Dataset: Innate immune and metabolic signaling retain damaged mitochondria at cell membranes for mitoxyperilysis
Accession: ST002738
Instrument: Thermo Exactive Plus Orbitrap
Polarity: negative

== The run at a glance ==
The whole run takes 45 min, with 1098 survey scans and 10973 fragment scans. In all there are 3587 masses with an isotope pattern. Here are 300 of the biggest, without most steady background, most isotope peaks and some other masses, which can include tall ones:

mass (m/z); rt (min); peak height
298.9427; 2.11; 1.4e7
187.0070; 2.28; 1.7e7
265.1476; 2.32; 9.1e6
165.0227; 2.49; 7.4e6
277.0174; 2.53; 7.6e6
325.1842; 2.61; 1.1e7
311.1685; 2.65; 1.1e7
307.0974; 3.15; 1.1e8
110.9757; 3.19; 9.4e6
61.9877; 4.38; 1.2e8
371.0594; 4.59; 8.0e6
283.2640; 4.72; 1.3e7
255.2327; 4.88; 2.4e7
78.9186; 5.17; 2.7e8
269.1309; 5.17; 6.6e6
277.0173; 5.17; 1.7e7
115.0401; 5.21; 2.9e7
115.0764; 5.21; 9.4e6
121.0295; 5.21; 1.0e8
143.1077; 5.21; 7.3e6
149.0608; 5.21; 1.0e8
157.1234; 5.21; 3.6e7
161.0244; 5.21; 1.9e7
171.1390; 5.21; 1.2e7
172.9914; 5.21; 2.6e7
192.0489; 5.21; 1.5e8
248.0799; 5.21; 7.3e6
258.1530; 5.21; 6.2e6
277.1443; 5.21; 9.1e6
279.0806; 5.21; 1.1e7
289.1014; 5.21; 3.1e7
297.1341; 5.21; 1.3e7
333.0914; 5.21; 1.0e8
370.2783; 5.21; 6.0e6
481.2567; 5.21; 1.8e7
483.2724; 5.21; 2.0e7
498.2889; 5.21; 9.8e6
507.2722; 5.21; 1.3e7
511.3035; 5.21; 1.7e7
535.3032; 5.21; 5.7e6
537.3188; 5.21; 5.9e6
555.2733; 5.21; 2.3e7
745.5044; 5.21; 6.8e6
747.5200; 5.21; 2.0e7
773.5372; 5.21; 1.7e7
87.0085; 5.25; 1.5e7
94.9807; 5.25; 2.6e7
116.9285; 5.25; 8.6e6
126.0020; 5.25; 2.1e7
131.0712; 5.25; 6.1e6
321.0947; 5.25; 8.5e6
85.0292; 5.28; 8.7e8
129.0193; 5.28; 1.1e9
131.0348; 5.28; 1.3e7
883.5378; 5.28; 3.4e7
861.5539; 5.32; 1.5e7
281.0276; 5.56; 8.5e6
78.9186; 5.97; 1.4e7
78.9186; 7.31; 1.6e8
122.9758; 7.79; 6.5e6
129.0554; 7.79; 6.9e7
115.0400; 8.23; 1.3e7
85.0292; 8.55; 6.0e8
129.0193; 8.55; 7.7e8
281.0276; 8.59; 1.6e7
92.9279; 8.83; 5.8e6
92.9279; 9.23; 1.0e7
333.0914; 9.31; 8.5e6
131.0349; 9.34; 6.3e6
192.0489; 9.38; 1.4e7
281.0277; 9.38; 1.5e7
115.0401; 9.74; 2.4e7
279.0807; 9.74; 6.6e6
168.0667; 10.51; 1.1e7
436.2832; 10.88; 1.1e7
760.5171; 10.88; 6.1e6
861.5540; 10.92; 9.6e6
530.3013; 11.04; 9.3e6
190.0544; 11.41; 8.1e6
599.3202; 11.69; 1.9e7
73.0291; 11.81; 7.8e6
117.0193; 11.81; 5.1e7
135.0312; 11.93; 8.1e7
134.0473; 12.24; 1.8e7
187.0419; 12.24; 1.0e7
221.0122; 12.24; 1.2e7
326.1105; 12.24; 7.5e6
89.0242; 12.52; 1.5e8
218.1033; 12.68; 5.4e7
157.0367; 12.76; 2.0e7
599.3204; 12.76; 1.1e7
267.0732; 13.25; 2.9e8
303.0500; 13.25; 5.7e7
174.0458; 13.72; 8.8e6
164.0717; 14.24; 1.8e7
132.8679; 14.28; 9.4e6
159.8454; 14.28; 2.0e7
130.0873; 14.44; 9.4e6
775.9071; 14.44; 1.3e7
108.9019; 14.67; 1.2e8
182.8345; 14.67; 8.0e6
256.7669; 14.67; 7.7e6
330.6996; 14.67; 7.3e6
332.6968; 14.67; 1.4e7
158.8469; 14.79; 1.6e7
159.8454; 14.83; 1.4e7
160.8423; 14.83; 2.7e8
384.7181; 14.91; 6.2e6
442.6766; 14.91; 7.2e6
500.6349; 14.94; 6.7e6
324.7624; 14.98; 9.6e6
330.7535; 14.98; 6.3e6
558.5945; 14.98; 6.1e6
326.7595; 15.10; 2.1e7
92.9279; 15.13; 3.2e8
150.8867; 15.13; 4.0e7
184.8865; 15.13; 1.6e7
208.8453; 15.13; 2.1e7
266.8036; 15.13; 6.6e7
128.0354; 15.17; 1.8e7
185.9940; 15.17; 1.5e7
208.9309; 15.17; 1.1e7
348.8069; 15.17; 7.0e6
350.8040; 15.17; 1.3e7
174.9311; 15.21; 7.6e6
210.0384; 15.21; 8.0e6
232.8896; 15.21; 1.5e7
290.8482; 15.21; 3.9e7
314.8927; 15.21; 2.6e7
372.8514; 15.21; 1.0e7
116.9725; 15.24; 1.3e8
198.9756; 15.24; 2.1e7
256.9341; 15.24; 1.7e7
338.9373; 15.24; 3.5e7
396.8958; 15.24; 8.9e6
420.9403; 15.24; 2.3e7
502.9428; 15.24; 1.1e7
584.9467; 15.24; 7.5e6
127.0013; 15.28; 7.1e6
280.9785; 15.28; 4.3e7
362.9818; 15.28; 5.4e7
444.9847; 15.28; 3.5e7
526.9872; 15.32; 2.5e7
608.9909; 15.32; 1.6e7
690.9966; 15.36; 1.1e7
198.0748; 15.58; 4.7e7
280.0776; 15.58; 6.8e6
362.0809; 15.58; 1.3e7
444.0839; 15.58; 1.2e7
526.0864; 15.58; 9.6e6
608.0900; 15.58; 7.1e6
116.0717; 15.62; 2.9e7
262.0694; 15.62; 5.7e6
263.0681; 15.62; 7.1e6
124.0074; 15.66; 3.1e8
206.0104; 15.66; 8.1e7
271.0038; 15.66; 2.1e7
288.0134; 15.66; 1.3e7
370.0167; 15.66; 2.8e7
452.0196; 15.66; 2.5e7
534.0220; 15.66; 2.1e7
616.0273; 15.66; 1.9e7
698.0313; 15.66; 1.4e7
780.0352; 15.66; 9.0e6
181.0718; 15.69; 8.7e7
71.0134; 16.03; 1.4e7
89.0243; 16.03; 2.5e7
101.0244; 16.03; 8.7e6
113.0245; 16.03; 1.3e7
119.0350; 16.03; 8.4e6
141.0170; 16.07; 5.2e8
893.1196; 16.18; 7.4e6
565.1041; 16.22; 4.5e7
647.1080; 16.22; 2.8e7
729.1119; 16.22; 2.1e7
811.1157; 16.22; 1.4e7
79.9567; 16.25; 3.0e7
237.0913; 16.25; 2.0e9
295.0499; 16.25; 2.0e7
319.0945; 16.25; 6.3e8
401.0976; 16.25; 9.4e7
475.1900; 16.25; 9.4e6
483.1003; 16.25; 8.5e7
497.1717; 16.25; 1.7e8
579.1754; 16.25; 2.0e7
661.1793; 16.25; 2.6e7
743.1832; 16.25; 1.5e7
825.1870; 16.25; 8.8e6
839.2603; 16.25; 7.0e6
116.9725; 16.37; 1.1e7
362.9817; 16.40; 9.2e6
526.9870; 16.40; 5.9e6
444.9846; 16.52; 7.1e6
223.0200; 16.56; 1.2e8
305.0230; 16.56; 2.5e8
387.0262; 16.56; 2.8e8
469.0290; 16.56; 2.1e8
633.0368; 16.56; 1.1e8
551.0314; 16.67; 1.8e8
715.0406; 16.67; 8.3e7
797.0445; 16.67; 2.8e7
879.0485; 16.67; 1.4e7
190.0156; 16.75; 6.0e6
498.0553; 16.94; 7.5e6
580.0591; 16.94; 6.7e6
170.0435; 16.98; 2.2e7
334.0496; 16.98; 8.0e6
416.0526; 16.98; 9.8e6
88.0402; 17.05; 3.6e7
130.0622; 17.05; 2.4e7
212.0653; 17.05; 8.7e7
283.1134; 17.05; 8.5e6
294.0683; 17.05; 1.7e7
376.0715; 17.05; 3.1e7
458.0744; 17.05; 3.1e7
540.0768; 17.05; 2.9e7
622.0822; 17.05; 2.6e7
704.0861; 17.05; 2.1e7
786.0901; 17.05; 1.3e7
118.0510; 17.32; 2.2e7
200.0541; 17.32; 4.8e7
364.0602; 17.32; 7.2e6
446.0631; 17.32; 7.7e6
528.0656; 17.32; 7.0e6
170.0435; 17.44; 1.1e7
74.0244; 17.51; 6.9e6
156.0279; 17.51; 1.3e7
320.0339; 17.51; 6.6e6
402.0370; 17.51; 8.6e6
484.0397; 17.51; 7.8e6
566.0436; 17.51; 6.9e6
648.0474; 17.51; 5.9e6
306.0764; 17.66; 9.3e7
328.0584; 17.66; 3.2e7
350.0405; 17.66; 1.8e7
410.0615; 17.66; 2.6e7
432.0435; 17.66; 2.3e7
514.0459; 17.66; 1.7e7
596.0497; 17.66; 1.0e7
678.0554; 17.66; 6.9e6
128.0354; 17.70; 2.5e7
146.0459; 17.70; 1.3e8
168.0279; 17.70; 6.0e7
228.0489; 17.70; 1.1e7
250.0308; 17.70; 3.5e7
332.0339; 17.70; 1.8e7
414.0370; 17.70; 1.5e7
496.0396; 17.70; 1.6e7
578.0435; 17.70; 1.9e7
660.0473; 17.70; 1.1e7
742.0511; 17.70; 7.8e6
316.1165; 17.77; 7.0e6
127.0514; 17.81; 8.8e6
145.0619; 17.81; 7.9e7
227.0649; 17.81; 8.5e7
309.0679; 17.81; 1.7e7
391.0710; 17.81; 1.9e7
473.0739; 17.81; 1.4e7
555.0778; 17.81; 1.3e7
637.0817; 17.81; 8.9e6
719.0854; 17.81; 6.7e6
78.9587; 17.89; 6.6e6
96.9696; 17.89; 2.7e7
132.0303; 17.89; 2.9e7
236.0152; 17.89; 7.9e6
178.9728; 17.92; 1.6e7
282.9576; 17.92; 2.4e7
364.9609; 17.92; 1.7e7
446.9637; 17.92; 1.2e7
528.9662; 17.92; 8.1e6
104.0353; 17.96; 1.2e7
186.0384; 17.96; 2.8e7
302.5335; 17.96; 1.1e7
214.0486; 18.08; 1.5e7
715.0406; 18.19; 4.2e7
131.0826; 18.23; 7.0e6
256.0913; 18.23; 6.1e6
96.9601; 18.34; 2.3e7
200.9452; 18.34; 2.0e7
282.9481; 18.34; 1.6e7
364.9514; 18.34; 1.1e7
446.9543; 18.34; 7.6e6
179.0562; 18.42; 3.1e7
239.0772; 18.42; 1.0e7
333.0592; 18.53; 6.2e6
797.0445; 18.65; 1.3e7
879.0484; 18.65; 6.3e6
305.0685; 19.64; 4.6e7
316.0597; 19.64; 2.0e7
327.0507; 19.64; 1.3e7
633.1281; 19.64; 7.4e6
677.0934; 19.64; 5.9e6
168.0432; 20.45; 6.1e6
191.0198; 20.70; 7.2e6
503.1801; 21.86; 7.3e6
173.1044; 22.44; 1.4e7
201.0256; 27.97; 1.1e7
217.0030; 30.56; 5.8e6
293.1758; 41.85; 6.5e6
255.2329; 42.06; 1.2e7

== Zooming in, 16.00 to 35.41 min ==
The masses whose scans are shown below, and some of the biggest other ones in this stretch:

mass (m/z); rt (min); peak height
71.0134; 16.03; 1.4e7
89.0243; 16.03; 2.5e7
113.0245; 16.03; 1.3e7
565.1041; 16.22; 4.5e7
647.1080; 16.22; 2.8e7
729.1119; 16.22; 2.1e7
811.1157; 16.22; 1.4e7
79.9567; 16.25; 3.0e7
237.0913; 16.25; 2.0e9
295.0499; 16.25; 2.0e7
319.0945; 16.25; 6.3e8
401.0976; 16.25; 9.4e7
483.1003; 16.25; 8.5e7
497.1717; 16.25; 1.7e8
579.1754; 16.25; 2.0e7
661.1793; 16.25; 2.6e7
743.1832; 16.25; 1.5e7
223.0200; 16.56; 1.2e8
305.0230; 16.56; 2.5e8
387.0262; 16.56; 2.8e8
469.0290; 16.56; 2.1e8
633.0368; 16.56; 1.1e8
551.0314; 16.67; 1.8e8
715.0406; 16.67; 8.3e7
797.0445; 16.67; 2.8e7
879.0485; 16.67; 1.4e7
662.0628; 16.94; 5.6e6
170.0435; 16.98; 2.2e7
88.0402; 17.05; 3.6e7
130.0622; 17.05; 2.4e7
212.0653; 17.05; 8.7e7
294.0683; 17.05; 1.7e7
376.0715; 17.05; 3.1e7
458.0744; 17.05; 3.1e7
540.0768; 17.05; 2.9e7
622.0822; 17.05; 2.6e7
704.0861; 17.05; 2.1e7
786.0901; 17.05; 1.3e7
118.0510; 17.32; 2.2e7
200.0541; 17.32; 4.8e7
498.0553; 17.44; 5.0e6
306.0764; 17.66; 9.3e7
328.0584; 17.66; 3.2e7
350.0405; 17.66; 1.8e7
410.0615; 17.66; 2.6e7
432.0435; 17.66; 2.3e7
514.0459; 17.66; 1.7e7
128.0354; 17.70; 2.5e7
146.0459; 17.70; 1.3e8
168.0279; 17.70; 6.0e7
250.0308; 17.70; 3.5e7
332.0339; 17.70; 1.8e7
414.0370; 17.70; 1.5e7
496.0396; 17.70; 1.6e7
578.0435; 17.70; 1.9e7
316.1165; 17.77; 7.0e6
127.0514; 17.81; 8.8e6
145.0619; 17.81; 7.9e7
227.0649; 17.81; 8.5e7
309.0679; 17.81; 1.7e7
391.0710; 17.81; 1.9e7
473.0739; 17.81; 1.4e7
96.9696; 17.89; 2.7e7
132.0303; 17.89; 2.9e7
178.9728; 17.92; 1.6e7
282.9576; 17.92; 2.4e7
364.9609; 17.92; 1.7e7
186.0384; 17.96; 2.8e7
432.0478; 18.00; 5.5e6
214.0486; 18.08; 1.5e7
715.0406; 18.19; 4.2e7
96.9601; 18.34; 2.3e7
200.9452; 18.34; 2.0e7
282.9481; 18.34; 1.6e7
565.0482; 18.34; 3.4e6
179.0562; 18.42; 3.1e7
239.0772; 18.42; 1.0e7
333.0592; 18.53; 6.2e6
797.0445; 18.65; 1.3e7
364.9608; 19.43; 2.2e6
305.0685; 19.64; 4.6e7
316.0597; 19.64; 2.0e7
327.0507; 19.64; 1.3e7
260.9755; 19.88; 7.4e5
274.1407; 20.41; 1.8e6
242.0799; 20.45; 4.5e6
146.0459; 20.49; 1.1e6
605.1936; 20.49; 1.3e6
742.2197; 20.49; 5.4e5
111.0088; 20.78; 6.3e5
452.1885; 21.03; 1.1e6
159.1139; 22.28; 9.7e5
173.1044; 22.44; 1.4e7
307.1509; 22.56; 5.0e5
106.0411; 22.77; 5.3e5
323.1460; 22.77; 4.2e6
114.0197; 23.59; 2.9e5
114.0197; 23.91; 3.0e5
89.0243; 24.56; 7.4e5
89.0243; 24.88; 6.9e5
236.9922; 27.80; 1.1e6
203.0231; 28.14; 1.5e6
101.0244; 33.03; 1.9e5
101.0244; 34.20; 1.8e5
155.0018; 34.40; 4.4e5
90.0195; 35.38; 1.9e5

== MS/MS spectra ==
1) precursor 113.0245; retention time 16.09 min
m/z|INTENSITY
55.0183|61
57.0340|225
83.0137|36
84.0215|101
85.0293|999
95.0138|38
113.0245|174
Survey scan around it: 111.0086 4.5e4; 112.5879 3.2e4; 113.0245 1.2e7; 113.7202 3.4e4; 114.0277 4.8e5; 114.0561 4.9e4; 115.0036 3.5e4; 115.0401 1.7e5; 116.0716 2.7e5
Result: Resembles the [M-H]- spectrum of 1,2,4-benzenetriol (Oc1ccc(O)c(O)c1, m/z 125.0244); the precursor differs by -C. Formula C5H6O3, [M-H]-. The link is tentative.
Peaks: 55.0183: C3H3O- | 57.0340: C3H5O- | 83.0137: C4H3O2- | 85.0293: C4H5O2- | 95.0138: C5H3O2- | 113.0245: C5H5O3- (precursor)

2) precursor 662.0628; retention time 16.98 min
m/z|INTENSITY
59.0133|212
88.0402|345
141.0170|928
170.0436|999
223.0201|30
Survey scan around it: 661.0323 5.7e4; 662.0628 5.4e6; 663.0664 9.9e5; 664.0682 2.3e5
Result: Fragments with one fitting formula: 88.0402 C3H6NO2-, 59.0133 C2H3O2-. No confident formula. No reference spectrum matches.

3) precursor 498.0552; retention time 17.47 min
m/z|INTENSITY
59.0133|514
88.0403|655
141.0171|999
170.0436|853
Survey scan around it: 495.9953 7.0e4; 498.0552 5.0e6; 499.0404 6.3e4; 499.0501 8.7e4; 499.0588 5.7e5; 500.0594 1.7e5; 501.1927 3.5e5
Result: Fragments with one fitting formula: 88.0403 C3H6NO2-, 59.0133 C2H3O2-. No confident formula. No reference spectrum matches.

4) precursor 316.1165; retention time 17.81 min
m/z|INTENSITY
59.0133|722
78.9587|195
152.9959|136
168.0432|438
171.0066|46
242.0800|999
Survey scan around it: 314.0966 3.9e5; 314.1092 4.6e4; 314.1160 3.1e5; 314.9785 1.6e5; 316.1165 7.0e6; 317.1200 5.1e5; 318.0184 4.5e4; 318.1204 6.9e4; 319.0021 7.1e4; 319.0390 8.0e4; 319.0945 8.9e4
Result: Best structure, with high confidence: Glycero-3-phosphocholine, C[N+](C)(C)CCOP(=O)([O-])OCC(O)CO (C8H20NO6P, [M+CH3COO]-). Confidence 0.99. Class: Glycerophospholipids.
Peaks: 59.0133: C2H3O2- | 78.9587: O3P- metaphosphate | 152.9959: C3H6O5P- glycerophosphate minus water | 168.0432: C4H11NO4P- | 171.0066: C3H8O6P- | 242.0800: C7H17NO6P- from *[N+](C)(C)CCOP(=O)([O-])OCC(O)CO
Ranked candidates for C8H20NO6P [M+CH3COO]-: 0.99 Glycero-3-phosphocholine, C[N+](C)(C)CCOP(=O)([O-])OCC(O)CO | 0.01 other

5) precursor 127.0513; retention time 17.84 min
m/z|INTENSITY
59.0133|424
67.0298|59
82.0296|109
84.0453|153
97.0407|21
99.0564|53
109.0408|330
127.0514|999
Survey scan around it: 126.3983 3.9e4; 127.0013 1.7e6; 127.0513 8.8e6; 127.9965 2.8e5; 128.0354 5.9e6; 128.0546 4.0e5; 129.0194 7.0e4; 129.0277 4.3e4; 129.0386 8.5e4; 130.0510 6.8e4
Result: The ion is C5H7N2O2-. Confidence 1.00.
Peaks: 59.0133: C2H3O2- | 67.0298: C3H3N2- | 82.0296: C4H4NO- | 84.0453: C4H6NO- | 97.0407: C4H5N2O- | 99.0564: C4H7N2O- | 109.0408: C5H5N2O- | 127.0514: C5H7N2O2- (precursor)

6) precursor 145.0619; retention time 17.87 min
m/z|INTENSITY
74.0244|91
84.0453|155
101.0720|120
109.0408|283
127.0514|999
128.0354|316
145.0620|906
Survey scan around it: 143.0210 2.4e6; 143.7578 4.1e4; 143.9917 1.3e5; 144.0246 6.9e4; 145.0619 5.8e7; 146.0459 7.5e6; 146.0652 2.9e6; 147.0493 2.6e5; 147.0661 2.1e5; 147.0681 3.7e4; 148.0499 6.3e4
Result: Putatively Glutamine (C5H10N2O3, [M-H]-): NC(=O)CCC(N)C(=O)O The isomer Ala-gly (CC(N)C(=O)NCC(=O)O) fits about as well. Belongs to Organic acids and derivatives / Carboxylic acids and derivatives.
Peaks: 74.0244: C2H4NO2- | 84.0453: C4H6NO- | 101.0720: C4H9N2O- | 109.0408: C5H5N2O- | 127.0514: C5H7N2O2- | 128.0354: C5H6NO3- | 145.0620: C5H9N2O3- (precursor)

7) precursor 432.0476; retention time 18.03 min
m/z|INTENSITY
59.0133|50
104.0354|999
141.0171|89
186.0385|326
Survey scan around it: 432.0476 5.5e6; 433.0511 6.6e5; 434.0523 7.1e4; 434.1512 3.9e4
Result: Fragments with one fitting formula: 104.0354 C3H6NO3-, 59.0133 C2H3O2-. No confident formula. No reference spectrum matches.

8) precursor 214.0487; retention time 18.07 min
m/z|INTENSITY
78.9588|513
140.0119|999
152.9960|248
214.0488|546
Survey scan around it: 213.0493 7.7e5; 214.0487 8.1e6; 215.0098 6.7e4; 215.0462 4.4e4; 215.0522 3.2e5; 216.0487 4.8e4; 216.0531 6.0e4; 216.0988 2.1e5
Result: The ion is C5H13NO6P-. Confidence 1.00. Class: Glycerophospholipids.
Peaks: 78.9588: O3P- | 140.0119: C2H7NO4P- | 152.9960: C3H6O5P- | 214.0488: C5H13NO6P- (precursor)

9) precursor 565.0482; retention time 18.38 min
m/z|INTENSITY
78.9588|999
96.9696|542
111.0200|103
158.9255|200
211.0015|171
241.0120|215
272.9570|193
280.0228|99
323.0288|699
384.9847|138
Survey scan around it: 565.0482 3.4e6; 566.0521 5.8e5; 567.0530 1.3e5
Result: Putatively Uridine diphosphate glucose (C15H24N2O17P2, [M-H]-): O=c1nc(O)ccn1C1OC(COP(=O)(O)OP(=O)(O)OC2OC(CO)C(O)C(O)C2O)C(O)C1O No standard was run, so an isomer is possible. Compound class: Nucleosides, nucleotides, and analogues / Pyrimidine nucleotides.
Peaks: 78.9588: O3P- | 96.9696: H2O4P- | 111.0200: C4H3N2O2- | 211.0015: C5H8O7P- | 241.0120: C6H10O8P- | 272.9570: C5H7O9P2- | 280.0228: C8H11NO8P- | 323.0288: C9H12N2O9P- | 384.9847: C9H11N2O11P2-

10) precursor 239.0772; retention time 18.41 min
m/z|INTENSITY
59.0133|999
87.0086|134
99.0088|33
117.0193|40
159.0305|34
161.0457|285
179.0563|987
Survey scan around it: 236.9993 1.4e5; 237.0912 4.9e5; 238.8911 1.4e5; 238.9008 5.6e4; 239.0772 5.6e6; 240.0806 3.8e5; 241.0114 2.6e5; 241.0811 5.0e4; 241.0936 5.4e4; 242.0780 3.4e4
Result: The ion is C8H15O8-. Confidence 1.00. Class: Organooxygen compounds.
Peaks: 59.0133: C2H3O2- | 87.0086: C3H3O3- | 161.0457: C6H9O5- | 179.0563: C6H11O6-

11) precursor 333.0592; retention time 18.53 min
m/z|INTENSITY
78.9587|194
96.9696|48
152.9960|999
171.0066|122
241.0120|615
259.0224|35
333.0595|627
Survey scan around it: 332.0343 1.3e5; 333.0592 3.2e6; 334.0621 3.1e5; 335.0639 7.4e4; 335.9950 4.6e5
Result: C9H18O11P-; most likely C9H19O11P as [M-H]-. No structure assigned. Confidence 1.00.
Peaks: 78.9587: O3P- | 96.9696: H2O4P- | 152.9960: C3H6O5P- | 171.0066: C3H8O6P- | 241.0120: C6H10O8P- | 333.0595: C9H18O11P- (precursor)
Ranked candidates for C9H19O11P [M-H]-: 0.49 Glycerylphosphoinositol, O=P(O)(OCC(O)CO)OC1C(O)C(O)C(O)C(O)C1O | 0.07 O=P(O)(OCC(O)CO)OC1OC(CO)C(O)C(O)C1O | 0.03 O=P(O)(OC(CO)CO)OC1C(O)C(O)C(O)C(O)C1O (in silico) | 0.41 other

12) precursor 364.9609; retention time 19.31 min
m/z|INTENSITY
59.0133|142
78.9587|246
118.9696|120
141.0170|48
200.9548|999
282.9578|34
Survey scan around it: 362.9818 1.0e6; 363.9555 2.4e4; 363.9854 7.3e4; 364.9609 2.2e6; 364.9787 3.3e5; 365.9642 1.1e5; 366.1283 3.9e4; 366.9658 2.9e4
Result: Likely inorganic or metal-containing ion. Confidence 0.80.

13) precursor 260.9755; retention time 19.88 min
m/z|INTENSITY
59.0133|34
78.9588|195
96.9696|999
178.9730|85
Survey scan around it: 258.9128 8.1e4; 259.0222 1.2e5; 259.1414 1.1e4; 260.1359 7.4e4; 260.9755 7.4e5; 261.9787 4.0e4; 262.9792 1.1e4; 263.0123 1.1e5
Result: Likely inorganic or metal-containing ion. Confidence 0.80.

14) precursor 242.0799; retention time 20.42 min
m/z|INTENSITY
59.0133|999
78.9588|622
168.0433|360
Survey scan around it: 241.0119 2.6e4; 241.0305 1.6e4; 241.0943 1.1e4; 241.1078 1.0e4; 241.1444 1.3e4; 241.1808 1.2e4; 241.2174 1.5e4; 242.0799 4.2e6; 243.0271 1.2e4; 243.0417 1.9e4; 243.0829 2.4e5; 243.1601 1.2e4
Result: The ion is C7H17NO6P-. Confidence 0.95.
Peaks: 59.0133: C2H3O2- | 78.9588: O3P- | 168.0433: C4H11NO4P-

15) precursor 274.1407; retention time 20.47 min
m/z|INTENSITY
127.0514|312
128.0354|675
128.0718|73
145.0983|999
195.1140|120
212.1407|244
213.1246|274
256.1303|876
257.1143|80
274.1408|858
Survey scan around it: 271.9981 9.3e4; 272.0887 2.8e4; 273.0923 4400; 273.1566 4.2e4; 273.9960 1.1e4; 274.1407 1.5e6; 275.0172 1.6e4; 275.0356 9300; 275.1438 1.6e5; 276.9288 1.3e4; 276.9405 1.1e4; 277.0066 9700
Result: The ion is C11H20N3O5-. Confidence 1.00.
Peaks: 127.0514: C5H7N2O2- | 128.0354: C5H6NO3- | 128.0718: C6H10NO2- | 145.0983: C6H13N2O2- | 195.1140: C10H15N2O2- | 212.1407: C10H18N3O2- | 213.1246: C10H17N2O3- | 256.1303: C11H18N3O4- | 257.1143: C11H17N2O5- | 274.1408: C11H20N3O5- (precursor)

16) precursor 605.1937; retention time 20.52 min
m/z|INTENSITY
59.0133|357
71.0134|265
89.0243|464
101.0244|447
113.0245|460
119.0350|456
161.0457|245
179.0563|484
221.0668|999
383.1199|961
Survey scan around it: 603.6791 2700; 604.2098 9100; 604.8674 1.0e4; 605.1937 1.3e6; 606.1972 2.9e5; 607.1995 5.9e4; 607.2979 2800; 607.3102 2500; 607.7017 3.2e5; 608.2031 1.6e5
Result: The ion is C22H37O19-. Confidence 0.99.
Peaks: 59.0133: C2H3O2- | 71.0134: C3H3O2- | 89.0243: C3H5O3- | 101.0244: C4H5O3- | 113.0245: C5H5O3- | 119.0350: C4H7O4- | 161.0457: C6H9O5- | 179.0563: C6H11O6- | 221.0668: C8H13O7- | 383.1199: C14H23O12-

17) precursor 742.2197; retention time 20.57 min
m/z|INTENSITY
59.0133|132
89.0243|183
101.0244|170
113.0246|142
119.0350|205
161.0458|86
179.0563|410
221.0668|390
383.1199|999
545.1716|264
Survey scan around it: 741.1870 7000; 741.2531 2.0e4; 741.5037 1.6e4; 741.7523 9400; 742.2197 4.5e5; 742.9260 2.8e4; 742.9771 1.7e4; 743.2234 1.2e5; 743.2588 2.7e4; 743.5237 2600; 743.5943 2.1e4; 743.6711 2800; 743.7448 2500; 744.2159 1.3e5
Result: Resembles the [M+Cl]- spectrum of Gal.beta.1-4GlcNAc (CC(=O)NC1C(O)OC(CO)C(OC2OC(CO)C(O)C(O)C2O)C1O, m/z 418.1122); the precursor differs by +C12H20O10. That gives C26H45NO21 ([M+Cl]-). The link is tentative.
Peaks: 59.0133: C2H3O2- | 89.0243: C3H5O3- | 101.0244: C4H5O3- | 113.0246: C5H5O3- | 119.0350: C4H7O4- | 161.0458: C6H9O5- | 179.0563: C6H11O6- | 221.0668: C8H13O7- | 545.1716: C20H33O17-

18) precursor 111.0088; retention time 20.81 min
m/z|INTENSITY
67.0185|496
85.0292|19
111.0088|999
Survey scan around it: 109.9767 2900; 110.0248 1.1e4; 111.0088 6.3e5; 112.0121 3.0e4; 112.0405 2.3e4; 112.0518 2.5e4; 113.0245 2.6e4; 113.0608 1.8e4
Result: C5H3O3-; most likely C5H4O3 as [M-H]-. No structure assigned. Confidence 0.99.
Peaks: 67.0185: C4H3O- | 111.0088: C5H3O3- (precursor)
Ranked candidates for C5H4O3 [M-H]-: 0.14 Citraconic anhydride, CC1=CC(=O)OC1=O | 0.07 4-hydroxy-5-methylidenefuran-2-one, C=C1OC(=O)C=C1O | 0.04 C=C1C=C(O)C(=O)O1 (in silico) | 0.75 other

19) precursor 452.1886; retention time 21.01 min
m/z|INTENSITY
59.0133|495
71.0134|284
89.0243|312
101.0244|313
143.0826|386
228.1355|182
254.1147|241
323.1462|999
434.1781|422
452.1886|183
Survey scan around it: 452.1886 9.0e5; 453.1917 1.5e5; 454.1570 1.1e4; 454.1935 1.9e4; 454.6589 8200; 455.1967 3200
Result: C17H30N3O11-; most likely C17H31N3O11 as [M-H]-. No structure assigned. Confidence 1.00.
Peaks: 59.0133: C2H3O2- | 71.0134: C3H3O2- | 89.0243: C3H5O3- | 101.0244: C4H5O3- | 143.0826: C6H11N2O2- | 228.1355: C10H18N3O3- | 254.1147: C11H16N3O4- | 323.1462: C12H23N2O8- | 434.1781: C17H28N3O10- | 452.1886: C17H30N3O11- (precursor)

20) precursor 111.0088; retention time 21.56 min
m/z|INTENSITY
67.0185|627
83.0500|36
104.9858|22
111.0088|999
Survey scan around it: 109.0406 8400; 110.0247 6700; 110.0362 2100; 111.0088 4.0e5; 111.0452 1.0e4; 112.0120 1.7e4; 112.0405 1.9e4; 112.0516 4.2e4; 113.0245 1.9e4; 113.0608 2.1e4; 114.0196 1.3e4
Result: C5H3O3-; most likely C5H4O3 as [M-H]-. No structure assigned. Confidence 0.90.
Peaks: 67.0185: C4H3O- | 111.0088: C5H3O3- (precursor)
Ranked candidates for C5H4O3 [M-H]-: 0.34 3-Furoic acid, O=C(O)c1ccoc1 | 0.05 2-Furoic acid, O=C(O)c1ccco1 | 0.04 5-oxo-2H-furan-3-carbaldehyde, O=CC1=CC(=O)OC1 | 0.03 Itaconic anhydride, C=C1CC(=O)OC1=O | 0.54 other

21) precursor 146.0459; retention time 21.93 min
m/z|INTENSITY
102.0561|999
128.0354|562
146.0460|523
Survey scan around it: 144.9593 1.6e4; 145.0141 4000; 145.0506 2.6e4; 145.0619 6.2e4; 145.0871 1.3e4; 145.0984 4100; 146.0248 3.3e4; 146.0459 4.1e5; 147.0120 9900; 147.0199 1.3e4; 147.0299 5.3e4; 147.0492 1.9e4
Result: The ion is C5H8NO4-. Confidence 1.00. Class: Carboxylic acids and derivatives.
Peaks: 102.0561: C4H8NO2- | 128.0354: C5H6NO3- | 146.0460: C5H8NO4- (precursor)

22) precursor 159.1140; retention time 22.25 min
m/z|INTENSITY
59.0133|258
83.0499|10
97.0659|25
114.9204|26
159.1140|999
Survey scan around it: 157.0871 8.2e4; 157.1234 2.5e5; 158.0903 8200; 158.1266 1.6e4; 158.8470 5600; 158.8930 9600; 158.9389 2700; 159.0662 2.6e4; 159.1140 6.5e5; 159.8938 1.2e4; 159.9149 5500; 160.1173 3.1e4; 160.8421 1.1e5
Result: C7H15N2O2-; most likely C7H16N2O2 as [M-H]-. No structure assigned. Confidence 0.94.
Peaks: 59.0133: C2H3O2- | 97.0659: C6H9O- | 159.1140: C7H15N2O2- (precursor)

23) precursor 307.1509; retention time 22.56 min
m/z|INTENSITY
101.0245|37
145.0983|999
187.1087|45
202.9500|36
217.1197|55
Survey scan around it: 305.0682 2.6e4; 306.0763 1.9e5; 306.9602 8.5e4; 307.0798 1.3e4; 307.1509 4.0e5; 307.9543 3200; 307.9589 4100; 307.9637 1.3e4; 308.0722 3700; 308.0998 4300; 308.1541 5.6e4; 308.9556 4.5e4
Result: The ion is C12H23N2O7-. Confidence 1.00.
Peaks: 145.0983: C6H13N2O2- | 187.1087: C8H15N2O3- | 217.1197: C9H17N2O4-

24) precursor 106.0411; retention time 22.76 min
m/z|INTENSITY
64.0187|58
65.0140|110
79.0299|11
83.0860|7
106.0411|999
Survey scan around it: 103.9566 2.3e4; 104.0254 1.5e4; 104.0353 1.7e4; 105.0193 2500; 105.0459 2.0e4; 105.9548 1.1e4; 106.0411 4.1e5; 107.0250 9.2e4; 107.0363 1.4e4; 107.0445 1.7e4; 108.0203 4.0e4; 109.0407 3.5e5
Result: C5H4N3-; most likely C5H5N3 as [M-H]-. No structure assigned. Confidence 0.98.
Peaks: 64.0187: C4H2N- | 65.0140: C3HN2- | 79.0299: C4H3N2- | 106.0411: C5H4N3- (precursor)
Ranked candidates for C5H5N3 [M-H]-: 0.06 2-(1-aminoethylidene)propanedinitrile, CC(N)=C(C#N)C#N | 0.05 CC(CC#N)=NC#N (in silico) | 0.89 other

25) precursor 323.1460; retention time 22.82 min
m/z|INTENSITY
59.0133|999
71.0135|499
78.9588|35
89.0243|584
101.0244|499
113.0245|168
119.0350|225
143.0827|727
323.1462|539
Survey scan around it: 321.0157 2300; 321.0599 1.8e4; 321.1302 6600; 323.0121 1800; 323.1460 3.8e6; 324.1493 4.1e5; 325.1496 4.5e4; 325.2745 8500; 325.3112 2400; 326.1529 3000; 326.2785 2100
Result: The ion is C12H23N2O8-. Confidence 0.99.
Peaks: 59.0133: C2H3O2- | 71.0135: C3H3O2- | 89.0243: C3H5O3- | 101.0244: C4H5O3- | 113.0245: C5H5O3- | 119.0350: C4H7O4- | 143.0827: C6H11N2O2- | 323.1462: C12H23N2O8- (precursor)

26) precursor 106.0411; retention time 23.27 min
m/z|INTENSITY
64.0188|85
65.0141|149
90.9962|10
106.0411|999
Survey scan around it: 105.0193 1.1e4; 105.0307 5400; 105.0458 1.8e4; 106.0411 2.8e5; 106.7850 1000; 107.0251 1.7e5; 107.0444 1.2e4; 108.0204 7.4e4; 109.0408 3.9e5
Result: C5H4N3-; most likely C5H5N3 as [M-H]-. No structure assigned. Confidence 0.97.
Peaks: 64.0188: C4H2N- | 65.0141: C3HN2- | 106.0411: C5H4N3- (precursor)

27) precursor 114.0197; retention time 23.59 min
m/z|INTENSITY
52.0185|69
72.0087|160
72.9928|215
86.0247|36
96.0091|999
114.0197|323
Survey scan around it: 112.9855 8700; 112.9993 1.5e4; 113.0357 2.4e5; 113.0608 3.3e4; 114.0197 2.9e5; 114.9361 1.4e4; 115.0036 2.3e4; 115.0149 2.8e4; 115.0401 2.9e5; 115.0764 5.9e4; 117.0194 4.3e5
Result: The ion is C4H4NO3-. Confidence 1.00.
Peaks: 52.0185: C3H2N- | 72.0087: C2H2NO2- | 72.9928: C2HO3- | 96.0091: C4H2NO2- | 114.0197: C4H4NO3- (precursor)

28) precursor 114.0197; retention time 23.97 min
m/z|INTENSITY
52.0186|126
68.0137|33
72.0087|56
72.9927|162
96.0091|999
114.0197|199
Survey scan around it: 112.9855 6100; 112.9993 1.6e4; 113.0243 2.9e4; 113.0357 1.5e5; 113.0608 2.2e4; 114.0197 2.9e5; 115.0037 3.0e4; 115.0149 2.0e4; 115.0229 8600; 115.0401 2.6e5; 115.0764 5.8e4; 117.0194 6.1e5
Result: The ion is C4H4NO3-. Confidence 1.00.
Peaks: 52.0186: C3H2N- | 72.0087: C2H2NO2- | 72.9927: C2HO3- | 96.0091: C4H2NO2- | 114.0197: C4H4NO3- (precursor)

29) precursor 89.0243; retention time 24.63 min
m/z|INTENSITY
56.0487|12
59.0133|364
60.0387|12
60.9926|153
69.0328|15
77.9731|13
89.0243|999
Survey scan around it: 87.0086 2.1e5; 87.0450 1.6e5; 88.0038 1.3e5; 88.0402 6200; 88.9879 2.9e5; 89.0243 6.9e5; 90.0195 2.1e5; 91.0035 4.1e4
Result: Best ion formula, uncertain: C3H5O3-. Confidence 0.52.
Peaks: 59.0133: C2H3O2- | 60.9926: CHO3- | 89.0243: C3H5O3- (precursor)

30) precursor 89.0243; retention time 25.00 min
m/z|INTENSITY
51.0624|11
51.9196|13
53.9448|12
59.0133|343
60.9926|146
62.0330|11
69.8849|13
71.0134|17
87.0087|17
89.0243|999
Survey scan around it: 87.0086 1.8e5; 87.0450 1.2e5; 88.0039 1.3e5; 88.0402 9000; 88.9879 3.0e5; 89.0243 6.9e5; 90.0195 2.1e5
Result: C3H5O3-; most likely C3H6O3 as [M-H]-. No structure assigned. Confidence 0.88.
Peaks: 59.0133: C2H3O2- | 60.9926: CHO3- | 71.0134: C3H3O2- | 89.0243: C3H5O3- (precursor)
Ranked candidates for C3H6O3 [M-H]-: 0.49 3-hydroxypropionic acid, O=C(O)CCO | 0.14 Dihydroxyacetone, O=C(CO)CO | 0.03 oxetane-2,2-diol, OC1(O)CCO1 | 0.34 other

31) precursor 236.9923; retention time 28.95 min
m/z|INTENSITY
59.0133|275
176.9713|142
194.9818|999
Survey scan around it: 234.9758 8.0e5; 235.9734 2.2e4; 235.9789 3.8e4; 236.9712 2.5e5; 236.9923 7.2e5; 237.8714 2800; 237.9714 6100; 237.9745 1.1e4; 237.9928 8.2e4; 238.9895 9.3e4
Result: Likely inorganic or metal-containing ion. Confidence 0.80.

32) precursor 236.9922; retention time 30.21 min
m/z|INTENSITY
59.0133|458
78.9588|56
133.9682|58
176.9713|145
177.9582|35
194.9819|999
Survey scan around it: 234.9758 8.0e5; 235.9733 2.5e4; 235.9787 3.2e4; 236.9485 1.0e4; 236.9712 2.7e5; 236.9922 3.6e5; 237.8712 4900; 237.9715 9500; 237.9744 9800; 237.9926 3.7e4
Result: Likely inorganic or metal-containing ion. Confidence 0.80.

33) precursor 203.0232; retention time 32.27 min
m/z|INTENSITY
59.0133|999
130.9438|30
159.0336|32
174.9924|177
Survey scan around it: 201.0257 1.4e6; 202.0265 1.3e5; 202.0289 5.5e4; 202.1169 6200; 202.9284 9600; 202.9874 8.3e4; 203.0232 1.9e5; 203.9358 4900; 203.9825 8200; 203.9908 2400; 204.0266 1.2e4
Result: Losses from the precursor: C2H4 to 174.9924. Formula candidates: C4H11O7S-, score 0.57; C6H8N2O4P-, score 0.13. Assuming C4H11O7S-: peaks explained: 174.9924 C2H7O7S-, 59.0133 C2H3O2-. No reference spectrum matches.

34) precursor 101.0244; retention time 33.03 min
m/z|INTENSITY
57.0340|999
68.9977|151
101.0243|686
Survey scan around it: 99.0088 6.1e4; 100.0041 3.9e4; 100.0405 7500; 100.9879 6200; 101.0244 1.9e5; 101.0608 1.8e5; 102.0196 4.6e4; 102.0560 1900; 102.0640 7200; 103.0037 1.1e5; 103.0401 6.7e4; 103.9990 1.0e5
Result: The ion is C4H5O3-. Confidence 1.00.
Peaks: 57.0340: C3H5O- | 68.9977: C3HO2- | 101.0243: C4H5O3- (precursor)

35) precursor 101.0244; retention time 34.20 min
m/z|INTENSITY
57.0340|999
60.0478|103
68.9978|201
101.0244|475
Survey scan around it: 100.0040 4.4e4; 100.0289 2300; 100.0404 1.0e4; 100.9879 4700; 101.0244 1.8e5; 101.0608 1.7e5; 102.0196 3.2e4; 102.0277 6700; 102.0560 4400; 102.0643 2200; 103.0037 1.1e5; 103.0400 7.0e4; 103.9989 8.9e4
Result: The ion is C4H5O3-. Confidence 1.00.
Peaks: 57.0340: C3H5O- | 68.9978: C3HO2- | 101.0244: C4H5O3- (precursor)

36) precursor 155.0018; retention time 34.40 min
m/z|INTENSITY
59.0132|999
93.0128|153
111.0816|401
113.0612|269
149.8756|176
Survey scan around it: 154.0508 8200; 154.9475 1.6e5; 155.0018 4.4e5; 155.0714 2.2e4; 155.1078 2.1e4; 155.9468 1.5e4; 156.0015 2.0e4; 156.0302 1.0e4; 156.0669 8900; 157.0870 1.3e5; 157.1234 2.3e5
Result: Best ion formula, uncertain: C3H7O5S-. Confidence 0.68.
Peaks: 59.0132: C2H3O2-

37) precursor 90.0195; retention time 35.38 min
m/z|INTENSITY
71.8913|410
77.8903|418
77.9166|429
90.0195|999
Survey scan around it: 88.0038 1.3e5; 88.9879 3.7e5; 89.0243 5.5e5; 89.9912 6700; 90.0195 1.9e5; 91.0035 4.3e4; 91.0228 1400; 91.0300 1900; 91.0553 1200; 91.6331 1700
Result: Best ion formula, uncertain: C2H4NO3-. Some main peaks are unassigned, so the spectrum may be mixed.

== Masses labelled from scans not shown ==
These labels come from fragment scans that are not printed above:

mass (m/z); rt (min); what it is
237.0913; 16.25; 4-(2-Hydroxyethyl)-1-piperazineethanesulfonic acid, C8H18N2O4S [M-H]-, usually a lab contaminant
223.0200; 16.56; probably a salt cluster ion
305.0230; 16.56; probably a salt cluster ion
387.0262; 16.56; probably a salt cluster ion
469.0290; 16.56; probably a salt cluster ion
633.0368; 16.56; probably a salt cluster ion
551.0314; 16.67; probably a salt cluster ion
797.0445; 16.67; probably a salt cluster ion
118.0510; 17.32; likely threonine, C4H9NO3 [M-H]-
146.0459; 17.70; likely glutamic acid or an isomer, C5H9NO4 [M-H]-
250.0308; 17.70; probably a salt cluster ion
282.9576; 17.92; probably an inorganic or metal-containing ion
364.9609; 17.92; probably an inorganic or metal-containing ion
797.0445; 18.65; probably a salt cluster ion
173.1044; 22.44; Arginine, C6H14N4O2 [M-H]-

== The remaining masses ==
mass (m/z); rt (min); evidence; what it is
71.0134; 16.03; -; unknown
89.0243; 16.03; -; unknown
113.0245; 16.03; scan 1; probably C5H6O3 [M-H]-
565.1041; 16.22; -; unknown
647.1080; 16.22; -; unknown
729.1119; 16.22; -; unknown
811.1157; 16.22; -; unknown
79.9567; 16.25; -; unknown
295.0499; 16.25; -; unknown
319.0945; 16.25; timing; probably [M-H+CH3COONa]- of the molecule that gives 237.0913 (C8H18N2O4S), usually a lab contaminant
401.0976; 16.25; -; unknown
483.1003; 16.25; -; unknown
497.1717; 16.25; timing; probably [2M+Na-2H]- of the molecule that gives 237.0913 (C8H18N2O4S), usually a lab contaminant
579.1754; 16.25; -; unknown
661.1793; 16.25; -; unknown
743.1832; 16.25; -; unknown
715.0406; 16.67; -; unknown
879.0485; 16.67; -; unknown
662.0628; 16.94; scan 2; unknown
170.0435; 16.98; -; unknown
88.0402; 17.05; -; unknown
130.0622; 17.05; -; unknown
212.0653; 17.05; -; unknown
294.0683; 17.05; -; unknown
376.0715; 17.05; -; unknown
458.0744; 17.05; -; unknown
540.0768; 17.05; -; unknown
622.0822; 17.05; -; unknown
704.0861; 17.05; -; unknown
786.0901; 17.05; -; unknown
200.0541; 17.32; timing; probably [M-H+CH3COONa]- of the molecule that gives 118.0510 (likely threonine)
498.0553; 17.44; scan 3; unknown
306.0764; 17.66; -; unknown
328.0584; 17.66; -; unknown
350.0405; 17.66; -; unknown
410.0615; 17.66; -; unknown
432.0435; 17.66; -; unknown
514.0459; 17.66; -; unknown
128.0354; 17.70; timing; probably [M-H-H2O]- of the molecule that gives 146.0459 (likely glutamic acid or an isomer)
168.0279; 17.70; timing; probably [M+Na-2H]- of the molecule that gives 146.0459 (likely glutamic acid or an isomer)
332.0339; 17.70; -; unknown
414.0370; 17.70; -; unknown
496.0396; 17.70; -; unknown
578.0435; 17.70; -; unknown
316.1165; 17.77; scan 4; Glycero-3-phosphocholine, C8H20NO6P [M+CH3COO]-
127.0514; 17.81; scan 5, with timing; probably [M-H-H2O]- of the molecule that gives 145.0619 (putatively Glutamine or an isomer)
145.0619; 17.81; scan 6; putatively Glutamine or an isomer, C5H10N2O3 [M-H]-
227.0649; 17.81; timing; probably [M-H+CH3COONa]- of the molecule that gives 145.0619 (putatively Glutamine or an isomer)
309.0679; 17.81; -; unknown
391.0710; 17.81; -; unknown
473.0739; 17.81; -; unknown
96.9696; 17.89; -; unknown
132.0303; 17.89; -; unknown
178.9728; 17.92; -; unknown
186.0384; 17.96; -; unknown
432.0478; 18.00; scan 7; unknown
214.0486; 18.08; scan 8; C5H13NO6P-
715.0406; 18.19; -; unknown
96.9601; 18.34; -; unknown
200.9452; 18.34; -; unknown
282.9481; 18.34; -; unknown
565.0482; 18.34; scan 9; putatively Uridine diphosphate glucose or an isomer, C15H24N2O17P2 [M-H]-
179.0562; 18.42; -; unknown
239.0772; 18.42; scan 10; C8H15O8-
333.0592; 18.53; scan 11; probably C9H19O11P [M-H]-
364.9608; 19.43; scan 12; probably an inorganic or metal-containing ion
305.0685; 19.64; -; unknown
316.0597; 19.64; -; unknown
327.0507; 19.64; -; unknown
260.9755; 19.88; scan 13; probably an inorganic or metal-containing ion
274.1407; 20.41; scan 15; C11H20N3O5-
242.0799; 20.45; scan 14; C7H17NO6P-
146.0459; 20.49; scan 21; C5H8NO4-
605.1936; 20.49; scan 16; C22H37O19-
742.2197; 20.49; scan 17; probably C26H45NO21 [M+Cl]-
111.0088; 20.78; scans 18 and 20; probably C5H4O3 [M-H]-
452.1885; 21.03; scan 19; probably C17H31N3O11 [M-H]-
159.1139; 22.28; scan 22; probably C7H16N2O2 [M-H]-
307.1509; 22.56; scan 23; C12H23N2O7-
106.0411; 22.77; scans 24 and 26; probably C5H5N3 [M-H]-
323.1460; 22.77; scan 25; C12H23N2O8-
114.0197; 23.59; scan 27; C4H4NO3-
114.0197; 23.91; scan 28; C4H4NO3-
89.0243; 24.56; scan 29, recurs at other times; tentatively C3H5O3- (perhaps background, or a peak's tail)
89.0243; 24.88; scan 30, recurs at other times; probably C3H6O3 [M-H]- (perhaps background, or a peak's tail)
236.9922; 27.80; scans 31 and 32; probably an inorganic or metal-containing ion
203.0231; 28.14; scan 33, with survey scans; probably an isotope peak of 201.0256
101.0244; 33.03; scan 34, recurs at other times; C4H5O3- (perhaps background, or a peak's tail)
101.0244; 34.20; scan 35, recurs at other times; C4H5O3- (perhaps background, or a peak's tail)
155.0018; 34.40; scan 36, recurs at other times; tentatively C3H7O5S- (perhaps background, or a peak's tail)
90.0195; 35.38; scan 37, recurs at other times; tentatively C2H4NO3- (the spectrum may be mixed) (perhaps background, or a peak's tail)

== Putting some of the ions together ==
- At 16.25 min, 3 masses probably come from one molecule, 4-(2-Hydroxyethyl)-1-piperazineethanesulfonic acid (C8H18N2O4S), usually a lab contaminant: 237.0913 [M-H]-, 319.0945 [M-H+CH3COONa]- and 497.1717 [2M+Na-2H]-.
- At 17.32 min, 2 masses probably come from one molecule, likely threonine (C4H9NO3): 118.0510 [M-H]- and 200.0541 [M-H+CH3COONa]-.
- At 17.70 min, 3 masses probably come from one molecule, likely glutamic acid or an isomer (C5H9NO4): 146.0459 [M-H]-, 168.0279 [M+Na-2H]- and 128.0354 [M-H-H2O]-.
- At 17.81 min, 3 masses probably come from one molecule, putatively Glutamine or an isomer (C5H10N2O3): 145.0619 [M-H]-, 227.0649 [M-H+CH3COONa]- and 127.0514 [M-H-H2O]-.